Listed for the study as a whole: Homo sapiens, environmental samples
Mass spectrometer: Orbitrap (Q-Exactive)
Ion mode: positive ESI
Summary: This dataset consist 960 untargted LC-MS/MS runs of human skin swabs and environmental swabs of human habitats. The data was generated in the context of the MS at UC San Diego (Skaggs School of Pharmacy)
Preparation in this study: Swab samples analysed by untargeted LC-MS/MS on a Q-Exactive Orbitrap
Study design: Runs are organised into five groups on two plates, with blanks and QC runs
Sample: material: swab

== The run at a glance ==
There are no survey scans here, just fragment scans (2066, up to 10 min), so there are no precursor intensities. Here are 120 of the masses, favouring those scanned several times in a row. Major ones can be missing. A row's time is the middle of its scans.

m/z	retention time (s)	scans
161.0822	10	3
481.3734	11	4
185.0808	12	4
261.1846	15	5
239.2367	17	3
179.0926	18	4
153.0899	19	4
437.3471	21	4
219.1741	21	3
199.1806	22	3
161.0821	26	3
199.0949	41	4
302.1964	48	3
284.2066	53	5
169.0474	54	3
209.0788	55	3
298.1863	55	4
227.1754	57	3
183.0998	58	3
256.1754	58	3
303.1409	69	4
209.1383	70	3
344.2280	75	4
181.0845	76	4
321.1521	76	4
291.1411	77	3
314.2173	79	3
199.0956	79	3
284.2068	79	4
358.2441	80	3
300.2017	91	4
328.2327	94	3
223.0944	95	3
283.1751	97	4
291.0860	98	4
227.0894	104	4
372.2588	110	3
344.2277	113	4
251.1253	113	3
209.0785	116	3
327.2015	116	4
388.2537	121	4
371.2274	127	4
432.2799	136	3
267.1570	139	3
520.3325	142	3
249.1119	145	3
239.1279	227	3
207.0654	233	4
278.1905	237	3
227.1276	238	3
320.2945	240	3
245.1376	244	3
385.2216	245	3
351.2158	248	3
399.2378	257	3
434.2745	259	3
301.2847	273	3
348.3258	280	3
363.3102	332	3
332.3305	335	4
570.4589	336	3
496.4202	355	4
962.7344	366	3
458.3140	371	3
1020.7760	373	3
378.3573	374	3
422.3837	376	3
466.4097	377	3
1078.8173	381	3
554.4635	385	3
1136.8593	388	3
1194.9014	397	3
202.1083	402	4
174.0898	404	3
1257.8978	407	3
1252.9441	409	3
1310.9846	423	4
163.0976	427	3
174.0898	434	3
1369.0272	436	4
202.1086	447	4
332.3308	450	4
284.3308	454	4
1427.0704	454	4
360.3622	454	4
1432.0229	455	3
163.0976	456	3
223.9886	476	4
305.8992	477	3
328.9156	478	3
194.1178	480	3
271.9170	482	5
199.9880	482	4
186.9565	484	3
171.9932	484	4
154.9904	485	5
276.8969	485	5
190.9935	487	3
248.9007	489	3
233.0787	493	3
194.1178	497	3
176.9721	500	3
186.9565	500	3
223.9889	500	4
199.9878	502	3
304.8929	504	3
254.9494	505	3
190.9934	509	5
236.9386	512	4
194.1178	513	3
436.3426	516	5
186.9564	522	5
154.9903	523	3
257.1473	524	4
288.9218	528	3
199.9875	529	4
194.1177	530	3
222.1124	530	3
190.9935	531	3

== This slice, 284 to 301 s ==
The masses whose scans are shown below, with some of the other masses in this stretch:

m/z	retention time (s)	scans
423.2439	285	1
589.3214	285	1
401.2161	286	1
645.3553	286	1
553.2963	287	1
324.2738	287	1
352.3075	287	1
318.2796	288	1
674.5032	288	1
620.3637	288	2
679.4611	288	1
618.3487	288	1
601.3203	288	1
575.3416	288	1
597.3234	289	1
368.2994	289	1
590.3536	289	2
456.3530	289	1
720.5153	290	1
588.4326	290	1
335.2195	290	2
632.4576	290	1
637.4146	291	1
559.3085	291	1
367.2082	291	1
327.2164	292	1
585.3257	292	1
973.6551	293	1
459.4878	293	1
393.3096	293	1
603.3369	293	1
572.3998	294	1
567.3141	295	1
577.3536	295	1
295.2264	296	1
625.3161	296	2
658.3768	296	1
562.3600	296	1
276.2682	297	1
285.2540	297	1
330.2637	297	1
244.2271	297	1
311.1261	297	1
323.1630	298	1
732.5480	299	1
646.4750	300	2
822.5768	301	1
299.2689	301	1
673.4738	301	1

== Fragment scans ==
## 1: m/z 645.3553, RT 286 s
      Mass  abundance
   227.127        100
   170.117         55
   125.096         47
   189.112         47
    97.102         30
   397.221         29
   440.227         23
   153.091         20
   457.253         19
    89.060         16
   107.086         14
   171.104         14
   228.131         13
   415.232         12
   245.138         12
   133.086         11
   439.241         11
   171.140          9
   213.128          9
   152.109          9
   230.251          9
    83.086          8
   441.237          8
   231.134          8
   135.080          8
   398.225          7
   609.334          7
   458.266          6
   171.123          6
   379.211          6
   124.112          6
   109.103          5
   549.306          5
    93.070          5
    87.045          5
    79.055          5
Fragments with one fitting formula: 125.096 C8H13O+, 124.112 C8H14N+, 107.086 C8H11+, 97.102 C7H13+, 93.070 C7H9+, 89.060 C4H9O2+, 83.086 C6H11+. No confident formula. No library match.

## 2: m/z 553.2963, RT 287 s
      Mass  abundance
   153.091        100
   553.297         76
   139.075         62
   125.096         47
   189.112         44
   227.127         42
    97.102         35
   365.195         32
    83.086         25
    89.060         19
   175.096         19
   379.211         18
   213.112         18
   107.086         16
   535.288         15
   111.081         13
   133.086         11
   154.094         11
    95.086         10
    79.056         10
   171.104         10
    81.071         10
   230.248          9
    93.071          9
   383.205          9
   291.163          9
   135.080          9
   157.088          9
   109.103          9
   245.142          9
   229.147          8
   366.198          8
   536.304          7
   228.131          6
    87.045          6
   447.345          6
Mass differences fit H2O to 535.288. Fragments with one fitting formula: 125.096 C8H13O+, 111.081 C7H11O+, 107.086 C8H11+, 97.102 C7H13+, 95.086 C7H11+, 89.060 C4H9O2+, 83.086 C6H11+. No confident formula. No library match.

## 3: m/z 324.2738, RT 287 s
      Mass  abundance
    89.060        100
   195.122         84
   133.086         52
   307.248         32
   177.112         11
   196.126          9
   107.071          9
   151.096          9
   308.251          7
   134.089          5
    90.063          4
[M+NH4]+ of C16H34O5, probably CCCCCCCCOCCOCCOCCOCCO.
Chance of each structure for C16H34O5 [M+NH4]+:
  CCCCCCCCOCCOCCOCCOCCO, p=0.71
  something else, p=0.29
Peaks:
  307.248 C16H35O5+ (NH3 lost)
  195.122 C8H19O5+ (piece *OCCOCCOCCOCCO)
  177.112 C8H17O4+ (piece *CCOCCOCCOCCO)
  151.096 C6H15O4+ (piece *OCCOCCOCCO)
  107.071 C4H11O3+ (piece *OCCOCCO)
  89.060 C4H9O2+ (piece *CCOCCO)

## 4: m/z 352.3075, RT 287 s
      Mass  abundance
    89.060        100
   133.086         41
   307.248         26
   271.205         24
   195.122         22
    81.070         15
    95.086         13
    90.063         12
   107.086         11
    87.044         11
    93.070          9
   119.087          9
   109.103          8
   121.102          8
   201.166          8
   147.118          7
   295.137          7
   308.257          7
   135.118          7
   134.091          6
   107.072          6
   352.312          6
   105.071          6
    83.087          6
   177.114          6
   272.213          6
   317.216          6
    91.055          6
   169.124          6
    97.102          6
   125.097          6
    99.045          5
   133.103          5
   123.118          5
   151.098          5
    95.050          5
Tentative composition C18H42NO5+.
Chance of each structure for C18H38O5 [M+NH4]+:
  2-[2-[2-(2-decoxyethoxy)ethoxy]ethoxy]ethanol, CCCCCCCCCCOCCOCCOCCOCCO, p=0.18
  something else, p=0.82
Peaks:
  307.248 C16H35O5+ (C2H7N lost)
  195.122 C8H19O5+ (C10H23N lost)
  125.097 C8H13O+
  107.086 C8H11+
  95.086 C7H11+
  95.050 C6H7O+
  93.070 C7H9+
  87.044 C4H7O2+
  83.087 C6H11+
  81.070 C6H9+

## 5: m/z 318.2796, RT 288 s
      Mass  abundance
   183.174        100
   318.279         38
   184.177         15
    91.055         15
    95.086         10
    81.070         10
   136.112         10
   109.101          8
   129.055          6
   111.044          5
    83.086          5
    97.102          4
C21H36NO+; most likely C21H36NO as [M]+. No structure assigned.
Chance of each structure for C21H36NO [M]+:
  CCCCCCCCC(=O)CCC[N+](C)(C)Cc1ccccc1 (in silico), p=0.13
  something else, p=0.87
Peaks:
  318.279 precursor
  183.174 C12H23O+ (C9H13N lost)
  136.112 C9H14N+ (C12H22O lost)
  109.101 C8H13+
  97.102 C7H13+
  95.086 C7H11+
  91.055 C7H7+
  83.086 C6H11+
  81.070 C6H9+

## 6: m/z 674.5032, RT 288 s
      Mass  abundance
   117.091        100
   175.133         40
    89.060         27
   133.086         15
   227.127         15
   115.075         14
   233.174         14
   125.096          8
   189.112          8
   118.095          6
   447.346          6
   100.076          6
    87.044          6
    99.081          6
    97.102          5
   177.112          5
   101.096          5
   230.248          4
[M+NH4]+ of C33H68O12; best candidate, uncertain: PPG (11), CC(O)COC(C)COC(C)COC(C)COC(C)COC(C)COC(C)COC(C)COC(C)COC(C)COC(C)CO.
Chance of each structure for C33H68O12 [M+NH4]+:
  PPG (11), CC(O)COC(C)COC(C)COC(C)COC(C)COC(C)COC(C)COC(C)COC(C)COC(C)COC(C)CO, p=0.51
  something else, p=0.49
Peaks:
  233.174 C12H25O4+
  230.248 C14H32NO+
  227.127 C12H19O4+
  189.112 C9H17O4+
  177.112 C8H17O4+
  175.133 C9H19O3+
  125.096 C8H13O+
  117.091 C6H13O2+
  115.075 C6H11O2+
  101.096 C6H13O+
  99.081 C6H11O+
  97.102 C7H13+
  89.060 C4H9O2+
  87.044 C4H7O2+

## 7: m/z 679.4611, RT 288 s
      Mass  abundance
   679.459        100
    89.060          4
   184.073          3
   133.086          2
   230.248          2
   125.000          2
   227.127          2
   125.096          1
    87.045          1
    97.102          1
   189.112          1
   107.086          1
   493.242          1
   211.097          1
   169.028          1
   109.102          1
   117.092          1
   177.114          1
Elutes with scan 6, and the two masses fit one molecule, C33H68O12, as [M+NH4]+ there and [M+Na]+ here. From this scan alone: Fragments with one fitting formula: 125.096 C8H13O+, 107.086 C8H11+, 97.102 C7H13+, 89.060 C4H9O2+, 87.045 C4H7O2+. No confident formula. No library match.

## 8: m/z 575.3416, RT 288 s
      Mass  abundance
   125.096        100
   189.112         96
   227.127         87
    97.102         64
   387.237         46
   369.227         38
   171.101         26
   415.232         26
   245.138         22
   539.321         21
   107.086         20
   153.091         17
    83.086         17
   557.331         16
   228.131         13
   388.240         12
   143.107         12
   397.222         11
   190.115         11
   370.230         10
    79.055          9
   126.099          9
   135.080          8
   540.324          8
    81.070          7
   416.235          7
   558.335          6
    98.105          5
Tentative composition C29H51O11+.
Peaks:
  557.331 C29H49O10+ (H2O lost)
  539.321 C29H47O9+ (2 H2O lost)
  415.232 C21H35O8+ (C8H16O3 lost)
  397.222 C21H33O7+ (C8H18O4 lost)
  387.237 C20H35O7+ (C9H16O4 lost)
  369.227 C20H33O6+
  245.138 C12H21O5+
  227.127 C12H19O4+
  189.112 C9H17O4+
  171.101 C9H15O3+
  153.091 C9H13O2+
  143.107 C8H15O2+
  135.080 C9H11O+
  125.096 C8H13O+
  107.086 C8H11+
  97.102 C7H13+
  83.086 C6H11+
  81.070 C6H9+
  79.055 C6H7+

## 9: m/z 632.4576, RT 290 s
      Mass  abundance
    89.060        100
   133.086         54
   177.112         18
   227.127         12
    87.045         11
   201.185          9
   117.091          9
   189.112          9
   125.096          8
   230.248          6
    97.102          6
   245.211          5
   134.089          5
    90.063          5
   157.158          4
Tentatively CCCCCCCCOCCOCCOCCOCCOCCOCCOCCOCCOCCOCCOCCO or a related isomer (C30H62O12, [M+NH4]+). Likely class: Organooxygen compounds.
Chance of each structure for C30H62O12 [M+NH4]+:
  CCCCCCCCOCCOCCOCCOCCOCCOCCOCCOCCOCCOCCOCCO, p=0.37
  something else, p=0.63
Peaks:
  245.211 C14H29O3+
  230.248 C14H32NO+
  227.127 C12H19O4+
  201.185 C12H25O2+
  189.112 C9H17O4+
  177.112 C8H17O4+
  157.158 C10H21O+
  125.096 C8H13O+
  117.091 C6H13O2+
  97.102 C7H13+
  89.060 C4H9O2+
  87.045 C4H7O2+

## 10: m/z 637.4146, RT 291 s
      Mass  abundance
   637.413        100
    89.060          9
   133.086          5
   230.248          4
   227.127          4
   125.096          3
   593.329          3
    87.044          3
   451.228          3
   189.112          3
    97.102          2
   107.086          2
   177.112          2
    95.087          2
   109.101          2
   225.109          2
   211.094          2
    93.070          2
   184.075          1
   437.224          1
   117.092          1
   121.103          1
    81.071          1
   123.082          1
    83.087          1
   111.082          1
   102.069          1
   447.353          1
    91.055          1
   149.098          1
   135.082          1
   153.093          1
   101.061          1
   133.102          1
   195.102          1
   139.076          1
Elutes with scan 9, and together they fit one molecule, C30H62O12, as [M+NH4]+ there and [M+Na]+ here. So this ion is probably C30H62NaO12+.
Peaks:
  637.413 precursor
  227.127 C12H19O4+
  195.102 C11H15O3+
  189.112 C9H17O4+
  177.112 C8H17O4+
  139.076 C8H11O2+
  125.096 C8H13O+
  109.101 C8H13+
  107.086 C8H11+
  101.061 C5H9O2+
  97.102 C7H13+
  93.070 C7H9+
  89.060 C4H9O2+
  87.044 C4H7O2+

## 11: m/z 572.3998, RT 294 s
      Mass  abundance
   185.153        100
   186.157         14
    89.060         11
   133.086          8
[M+NH4]+ of C27H54O11; best candidate, uncertain: CCCCCCCCC(=O)OCCOCCOCCOCCOCCOCCOCCOCCOCCO.
Chance of each structure for C27H54O11 [M+NH4]+:
  CCCCCCCCC(=O)OCCOCCOCCOCCOCCOCCOCCOCCOCCO, p=0.61
  something else, p=0.39
Peaks:
  185.153 C11H21O2+
  89.060 C4H9O2+

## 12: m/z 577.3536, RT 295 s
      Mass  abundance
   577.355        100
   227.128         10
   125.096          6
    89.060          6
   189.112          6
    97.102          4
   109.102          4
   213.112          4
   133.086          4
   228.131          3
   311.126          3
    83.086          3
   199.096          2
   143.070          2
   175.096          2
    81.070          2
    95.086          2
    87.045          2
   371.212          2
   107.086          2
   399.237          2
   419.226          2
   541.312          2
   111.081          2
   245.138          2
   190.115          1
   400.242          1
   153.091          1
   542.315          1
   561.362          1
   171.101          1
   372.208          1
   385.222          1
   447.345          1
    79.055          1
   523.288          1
Elutes with scan 11, and the two masses fit one molecule, C27H54O11, as [M+NH4]+ there and [M+Na]+ here. So this ion is probably C27H54NaO11+.
Peaks:
  577.355 precursor
  419.226 C18H36NaO9+ (C9H18O2 lost)
  399.237 C19H36NaO7+ (C8H18O4 lost)
  245.138 C12H21O5+
  227.128 C12H19O4+
  213.112 C11H17O4+
  199.096 C10H15O4+
  189.112 C9H17O4+
  175.096 C8H15O4+
  171.101 C9H15O3+
  153.091 C9H13O2+
  143.070 C7H11O3+
  125.096 C8H13O+
  111.081 C7H11O+
  109.102 C8H13+
  107.086 C8H11+
  97.102 C7H13+
  95.086 C7H11+
  89.060 C4H9O2+
  87.045 C4H7O2+
  83.086 C6H11+
  81.070 C6H9+
  79.055 C6H7+

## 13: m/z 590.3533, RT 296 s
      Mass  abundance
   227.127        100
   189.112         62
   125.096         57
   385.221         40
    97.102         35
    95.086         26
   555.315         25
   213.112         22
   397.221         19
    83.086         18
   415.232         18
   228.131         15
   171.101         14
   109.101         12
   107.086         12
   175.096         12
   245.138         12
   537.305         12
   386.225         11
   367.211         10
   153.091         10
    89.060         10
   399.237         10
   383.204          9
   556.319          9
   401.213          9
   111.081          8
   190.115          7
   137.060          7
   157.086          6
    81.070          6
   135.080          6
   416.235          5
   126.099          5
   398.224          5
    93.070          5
Tentative composition C29H52NO11+.
Peaks:
  555.315 C29H47O10+ (H2O + NH3 lost)
  537.305 C29H45O9+ (2 H2O + NH3 lost)
  415.232 C21H35O8+ (C8H17NO3 lost)
  399.237 C21H35O7+ (C8H17NO4 lost)
  397.221 C21H33O7+ (C8H19NO4 lost)
  385.221 C20H33O7+
  367.211 C20H31O6+
  245.138 C12H21O5+
  227.127 C12H19O4+
  213.112 C11H17O4+
  189.112 C9H17O4+
  175.096 C8H15O4+
  171.101 C9H15O3+
  157.086 C8H13O3+
  153.091 C9H13O2+
  137.060 C8H9O2+
  135.080 C9H11O+
  125.096 C8H13O+
  111.081 C7H11O+
  109.101 C8H13+
  107.086 C8H11+
  97.102 C7H13+
  95.086 C7H11+
  93.070 C7H9+
  89.060 C4H9O2+
  83.086 C6H11+
  81.070 C6H9+

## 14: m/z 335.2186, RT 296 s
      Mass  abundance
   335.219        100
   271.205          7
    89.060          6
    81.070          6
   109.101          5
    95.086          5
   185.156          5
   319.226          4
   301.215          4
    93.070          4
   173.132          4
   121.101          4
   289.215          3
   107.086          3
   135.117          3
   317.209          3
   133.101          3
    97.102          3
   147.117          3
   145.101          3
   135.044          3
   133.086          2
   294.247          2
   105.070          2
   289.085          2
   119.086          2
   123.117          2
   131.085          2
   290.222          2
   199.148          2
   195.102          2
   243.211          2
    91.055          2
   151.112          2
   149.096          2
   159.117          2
C18H32NaO4+; most likely C18H32O4 as [M+Na]+. No structure assigned. This scan alone may not settle the call.
Peaks:
  335.219 precursor
  317.209 C18H30NaO3+ (H2O lost)
  289.215 C17H30NaO2+ (CH2O2 lost)
  243.211 C18H27+
  199.148 C15H19+
  195.102 C11H15O3+
  173.132 C13H17+
  159.117 C12H15+
  151.112 C10H15O+ (C8H17NaO3 lost)
  149.096 C10H13O+
  147.117 C11H15+
  145.101 C11H13+
  135.117 C10H15+
  135.044 C8H7O2+
  131.085 C10H11+
  123.117 C9H15+
  121.101 C9H13+
  119.086 C9H11+
  109.101 C8H13+
  107.086 C8H11+
  105.070 C8H9+
  97.102 C7H13+
  95.086 C7H11+
  93.070 C7H9+
  91.055 C7H7+
  81.070 C6H9+

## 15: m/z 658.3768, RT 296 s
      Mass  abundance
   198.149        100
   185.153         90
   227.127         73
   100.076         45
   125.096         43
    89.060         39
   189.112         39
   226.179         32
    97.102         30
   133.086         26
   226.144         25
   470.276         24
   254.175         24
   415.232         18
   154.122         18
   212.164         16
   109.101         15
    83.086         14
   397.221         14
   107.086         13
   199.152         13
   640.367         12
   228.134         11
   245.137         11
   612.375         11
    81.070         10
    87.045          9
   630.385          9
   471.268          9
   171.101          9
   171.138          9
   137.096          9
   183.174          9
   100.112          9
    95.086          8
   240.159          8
Mass differences fit H2O to 640.367. Formula candidates: C33H56NO12+, score 0.58; C31H57NNaO12+, score 0.17. If C33H56NO12+: fragment formulas: 640.367 C33H54NO11+, 630.385 C32H56NO11+, 612.375 C32H54NO10+, 470.276 C24H40NO8+, 415.232 C21H35O8+, 397.221 C21H33O7+, 254.175 C14H24NO3+, 245.137 C12H21O5+, 240.159 C13H22NO3+, 227.127 C12H19O4+, 226.179 C13H24NO2+, 226.144 C12H20NO3+, 212.164 C12H22NO2+, 198.149 C11H20NO2+, 189.112 C9H17O4+, 185.153 C11H21O2+, 183.174 C12H23O+, 171.138 C10H19O2+, 171.101 C9H15O3+, 154.122 C9H16NO+, 137.096 C9H13O+, 125.096 C8H13O+, 109.101 C8H13+, 107.086 C8H11+, 100.112 C6H14N+, 100.076 C5H10NO+, 97.102 C7H13+, 95.086 C7H11+, 89.060 C4H9O2+, 87.045 C4H7O2+, 83.086 C6H11+, 81.070 C6H9+. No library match.

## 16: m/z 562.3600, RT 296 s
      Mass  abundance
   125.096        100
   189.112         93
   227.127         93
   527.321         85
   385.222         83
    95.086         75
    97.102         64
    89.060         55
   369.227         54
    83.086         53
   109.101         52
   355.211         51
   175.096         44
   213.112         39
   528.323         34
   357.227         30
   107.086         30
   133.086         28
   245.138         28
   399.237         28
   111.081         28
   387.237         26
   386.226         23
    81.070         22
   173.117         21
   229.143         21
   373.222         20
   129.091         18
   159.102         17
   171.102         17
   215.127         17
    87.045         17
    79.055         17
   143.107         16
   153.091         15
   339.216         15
Tentative composition C28H52NO10+.
Peaks:
  527.321 C28H47O9+ (H2O + NH3 lost)
  399.237 C21H35O7+ (C7H17NO3 lost)
  387.237 C20H35O7+ (C8H17NO3 lost)
  385.222 C20H33O7+ (C8H19NO3 lost)
  373.222 C19H33O7+ (C9H19NO3 lost)
  369.227 C20H33O6+ (C8H19NO4 lost)
  357.227 C19H33O6+
  355.211 C19H31O6+
  339.216 C19H31O5+
  245.138 C12H21O5+
  229.143 C12H21O4+
  227.127 C12H19O4+
  215.127 C11H19O4+
  213.112 C11H17O4+
  189.112 C9H17O4+
  175.096 C8H15O4+
  173.117 C9H17O3+
  171.102 C9H15O3+
  159.102 C8H15O3+
  153.091 C9H13O2+
  143.107 C8H15O2+
  129.091 C7H13O2+
  125.096 C8H13O+
  111.081 C7H11O+
  109.101 C8H13+
  107.086 C8H11+
  97.102 C7H13+
  95.086 C7H11+
  89.060 C4H9O2+
  87.045 C4H7O2+
  83.086 C6H11+
  81.070 C6H9+
  79.055 C6H7+

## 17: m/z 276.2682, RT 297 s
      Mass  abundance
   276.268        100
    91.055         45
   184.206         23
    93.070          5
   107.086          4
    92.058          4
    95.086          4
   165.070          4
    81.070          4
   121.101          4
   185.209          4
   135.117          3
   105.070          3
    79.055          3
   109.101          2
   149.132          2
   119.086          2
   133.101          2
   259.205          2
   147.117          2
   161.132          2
C19H34N+; most likely C19H34N as [M]+. No structure assigned.
Chance of each structure for C19H34N [M]+:
  Benzyl-dimethyl-decylammonium, CCCCCCCCCC[N+](C)(C)Cc1ccccc1, p=0.29
  something else, p=0.71
Peaks:
  276.268 precursor
  184.206 C12H26N+ (C7H8 lost)
  161.132 C12H17+ (C7H17N lost)
  149.132 C11H17+ (C8H17N lost)
  147.117 C11H15+ (C8H19N lost)
  135.117 C10H15+ (C9H19N lost)
  121.101 C9H13+ (C10H21N lost)
  119.086 C9H11+ (C10H23N lost)
  109.101 C8H13+ (C11H21N lost)
  107.086 C8H11+ (C11H23N lost)
  105.070 C8H9+ (C11H25N lost)
  95.086 C7H11+ (C12H23N lost)
  93.070 C7H9+ (C12H25N lost)
  91.055 C7H7+ (C12H27N lost)
  81.070 C6H9+ (C13H25N lost)
  79.055 C6H7+ (C13H27N lost)

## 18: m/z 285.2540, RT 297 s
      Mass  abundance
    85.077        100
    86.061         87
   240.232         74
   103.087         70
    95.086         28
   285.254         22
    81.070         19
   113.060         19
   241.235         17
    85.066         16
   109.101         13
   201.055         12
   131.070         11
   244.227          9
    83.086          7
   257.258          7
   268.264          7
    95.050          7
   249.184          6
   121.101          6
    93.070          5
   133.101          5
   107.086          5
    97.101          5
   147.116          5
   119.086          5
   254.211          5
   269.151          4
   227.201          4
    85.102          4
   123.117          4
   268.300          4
C16H33N2O2+; most likely C16H32N2O2 as [M+H]+. No structure assigned.
Chance of each structure for C16H32N2O2 [M+H]+:
  N-(4-amino-4-oxobutyl)dodecanamide, CCCCCCCCCCCC(=O)NCCCC(N)=O, p=0.16
  CCCCCCCCCCCC(=O)NCCCNC=O (in silico), p=0.04
  something else, p=0.80
Peaks:
  285.254 precursor
  257.258 C15H33N2O+ (CO lost)
  254.211 C15H28NO2+ (CH5N lost)
  244.227 C14H30NO2+ (C2H3N lost)
  240.232 C15H30NO+ (CH3NO lost)
  227.201 C14H27O2+ (C2H6N2 lost)
  147.116 C11H15+
  123.117 C9H15+ (C7H18N2O2 lost)
  121.101 C9H13+
  119.086 C9H11+
  113.060 C6H9O2+ (C10H24N2 lost)
  109.101 C8H13+ (C8H20N2O2 lost)
  107.086 C8H11+
  103.087 C4H11N2O+ (C12H22O lost)
  97.101 C7H13+ (C9H20N2O2 lost)
  95.086 C7H11+ (C9H22N2O2 lost)
  95.050 C6H7O+
  93.070 C7H9+
  86.061 C4H8NO+ (C12H25NO lost)
  85.102 C6H13+
  85.077 C4H9N2+
  85.066 C5H9O+
  83.086 C6H11+
  81.070 C6H9+

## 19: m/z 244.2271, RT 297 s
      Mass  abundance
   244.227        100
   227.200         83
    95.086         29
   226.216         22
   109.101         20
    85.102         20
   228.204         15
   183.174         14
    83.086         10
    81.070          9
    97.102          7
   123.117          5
Tentatively N-lauroylethanolamine, CCCCCCCCCCCC(=O)NCCO or a related isomer (C14H29NO2, [M+H]+). Likely class: Organonitrogen compounds.
Peaks:
  244.227 precursor
  227.200 C14H27O2+ (NH3 lost)
  226.216 C14H28NO+ (H2O lost)
  183.174 C12H23O+ (C2H7NO lost)
  123.117 C9H15+
  109.101 C8H13+
  97.102 C7H13+ (C7H17NO2 lost)
  95.086 C7H11+
  85.102 C6H13+ (C8H17NO2 lost)
  83.086 C6H11+ (C8H19NO2 lost)
  81.070 C6H9+

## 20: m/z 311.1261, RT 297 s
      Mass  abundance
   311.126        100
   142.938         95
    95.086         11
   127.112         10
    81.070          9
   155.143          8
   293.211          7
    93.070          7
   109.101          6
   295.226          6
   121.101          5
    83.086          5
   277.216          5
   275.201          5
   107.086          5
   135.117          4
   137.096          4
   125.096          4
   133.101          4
Fragments with one fitting formula: 155.143 C10H19O+, 127.112 C8H15O+, 121.101 C9H13+, 109.101 C8H13+, 95.086 C7H11+, 93.070 C7H9+, 83.086 C6H11+, 81.070 C6H9+. No confident formula. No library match.

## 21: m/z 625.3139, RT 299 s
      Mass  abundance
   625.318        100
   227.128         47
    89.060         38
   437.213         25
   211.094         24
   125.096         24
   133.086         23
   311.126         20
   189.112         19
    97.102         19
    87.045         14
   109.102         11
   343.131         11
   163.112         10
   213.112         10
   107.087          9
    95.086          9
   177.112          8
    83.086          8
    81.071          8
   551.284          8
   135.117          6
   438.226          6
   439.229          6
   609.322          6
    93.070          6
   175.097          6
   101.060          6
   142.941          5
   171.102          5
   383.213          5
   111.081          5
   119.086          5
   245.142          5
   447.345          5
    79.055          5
Fragments with one fitting formula: 171.102 C9H15O3+, 135.117 C10H15+, 125.096 C8H13O+, 119.086 C9H11+, 111.081 C7H11O+, 109.102 C8H13+, 101.060 C5H9O2+, 97.102 C7H13+, 95.086 C7H11+, 93.070 C7H9+, 89.060 C4H9O2+, 87.045 C4H7O2+, 83.086 C6H11+, 79.055 C6H7+. No confident formula. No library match.

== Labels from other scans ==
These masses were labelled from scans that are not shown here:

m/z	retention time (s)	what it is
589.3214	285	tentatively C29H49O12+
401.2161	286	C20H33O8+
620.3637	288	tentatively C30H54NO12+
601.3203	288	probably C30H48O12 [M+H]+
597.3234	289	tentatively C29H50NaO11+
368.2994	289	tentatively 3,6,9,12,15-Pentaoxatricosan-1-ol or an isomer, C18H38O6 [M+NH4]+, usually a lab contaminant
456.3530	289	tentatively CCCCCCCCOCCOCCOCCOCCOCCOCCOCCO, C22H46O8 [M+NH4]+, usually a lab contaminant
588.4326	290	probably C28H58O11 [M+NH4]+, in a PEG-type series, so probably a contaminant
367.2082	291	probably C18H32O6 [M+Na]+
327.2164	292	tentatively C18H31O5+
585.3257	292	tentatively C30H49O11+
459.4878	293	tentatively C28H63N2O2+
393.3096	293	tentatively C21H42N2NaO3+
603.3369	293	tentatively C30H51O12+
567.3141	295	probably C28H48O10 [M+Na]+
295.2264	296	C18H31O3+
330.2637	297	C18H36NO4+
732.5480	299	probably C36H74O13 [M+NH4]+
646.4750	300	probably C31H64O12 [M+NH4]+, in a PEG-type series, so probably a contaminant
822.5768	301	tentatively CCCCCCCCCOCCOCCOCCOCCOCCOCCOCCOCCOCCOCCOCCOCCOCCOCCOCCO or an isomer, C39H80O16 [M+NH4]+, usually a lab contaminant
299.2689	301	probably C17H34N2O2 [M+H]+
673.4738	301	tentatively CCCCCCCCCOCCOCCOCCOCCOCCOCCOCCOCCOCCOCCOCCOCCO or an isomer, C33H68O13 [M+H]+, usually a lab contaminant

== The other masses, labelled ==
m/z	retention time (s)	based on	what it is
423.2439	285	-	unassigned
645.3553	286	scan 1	unassigned
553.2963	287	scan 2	unassigned
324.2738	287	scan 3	likely CCCCCCCCOCCOCCOCCOCCO, C16H34O5 [M+NH4]+, usually a lab contaminant
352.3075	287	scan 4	tentatively C18H42NO5+
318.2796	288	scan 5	probably C21H36NO [M]+
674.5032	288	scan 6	tentatively PPG (11), C33H68O12 [M+NH4]+, usually a lab contaminant
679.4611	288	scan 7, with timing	probably [M+Na]+ of the molecule that gives 674.5032 (tentatively PPG (11)), usually a lab contaminant
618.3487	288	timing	probably [M+NH4]+ of the molecule that gives 601.3203 (C30H48O12)
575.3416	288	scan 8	tentatively C29H51O11+
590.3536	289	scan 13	tentatively C29H52NO11+
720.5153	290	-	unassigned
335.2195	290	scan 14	probably C18H32O4 [M+Na]+
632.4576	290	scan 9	tentatively CCCCCCCCOCCOCCOCCOCCOCCOCCOCCOCCOCCOCCOCCO or an isomer, C30H62O12 [M+NH4]+, usually a lab contaminant
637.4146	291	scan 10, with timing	probably [M+Na]+ of the molecule that gives 632.4576 (tentatively CCCCCCCCOCCOCCOCCOCCOCCOCCOCCOCCOCCOCCOCCO or an isomer), usually a lab contaminant
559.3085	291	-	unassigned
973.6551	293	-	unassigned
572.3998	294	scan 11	tentatively CCCCCCCCC(=O)OCCOCCOCCOCCOCCOCCOCCOCCOCCO, C27H54O11 [M+NH4]+, usually a lab contaminant
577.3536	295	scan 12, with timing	probably [M+Na]+ of the molecule that gives 572.3998 (tentatively CCCCCCCCC(=O)OCCOCCOCCOCCOCCOCCOCCOCCOCCO), usually a lab contaminant
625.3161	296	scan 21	unassigned
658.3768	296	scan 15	unassigned
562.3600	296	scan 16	tentatively C28H52NO10+
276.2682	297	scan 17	probably C19H34N [M]+
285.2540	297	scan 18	probably C16H32N2O2 [M+H]+
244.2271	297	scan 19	tentatively N-lauroylethanolamine or an isomer, C14H29NO2 [M+H]+
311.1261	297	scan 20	unassigned
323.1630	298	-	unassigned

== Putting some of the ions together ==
- At 288 s, 2 masses probably come from one molecule, tentatively PPG (11) (C33H68O12), usually a lab contaminant: 674.5032 [M+NH4]+ and 679.4611 [M+Na]+.
- At 288 s, 2 masses probably come from one molecule, C30H48O12: 601.3203 [M+H]+ and 618.3487 [M+NH4]+.
- At 290 s, 2 masses probably come from one molecule, tentatively CCCCCCCCOCCOCCOCCOCCOCCOCCOCCOCCOCCOCCOCCO or an isomer (C30H62O12), usually a lab contaminant: 632.4576 [M+NH4]+ and 637.4146 [M+Na]+.
- At 294 s, 2 masses probably come from one molecule, tentatively CCCCCCCCC(=O)OCCOCCOCCOCCOCCOCCOCCOCCOCCO (C27H54O11), usually a lab contaminant: 572.3998 [M+NH4]+ and 577.3536 [M+Na]+.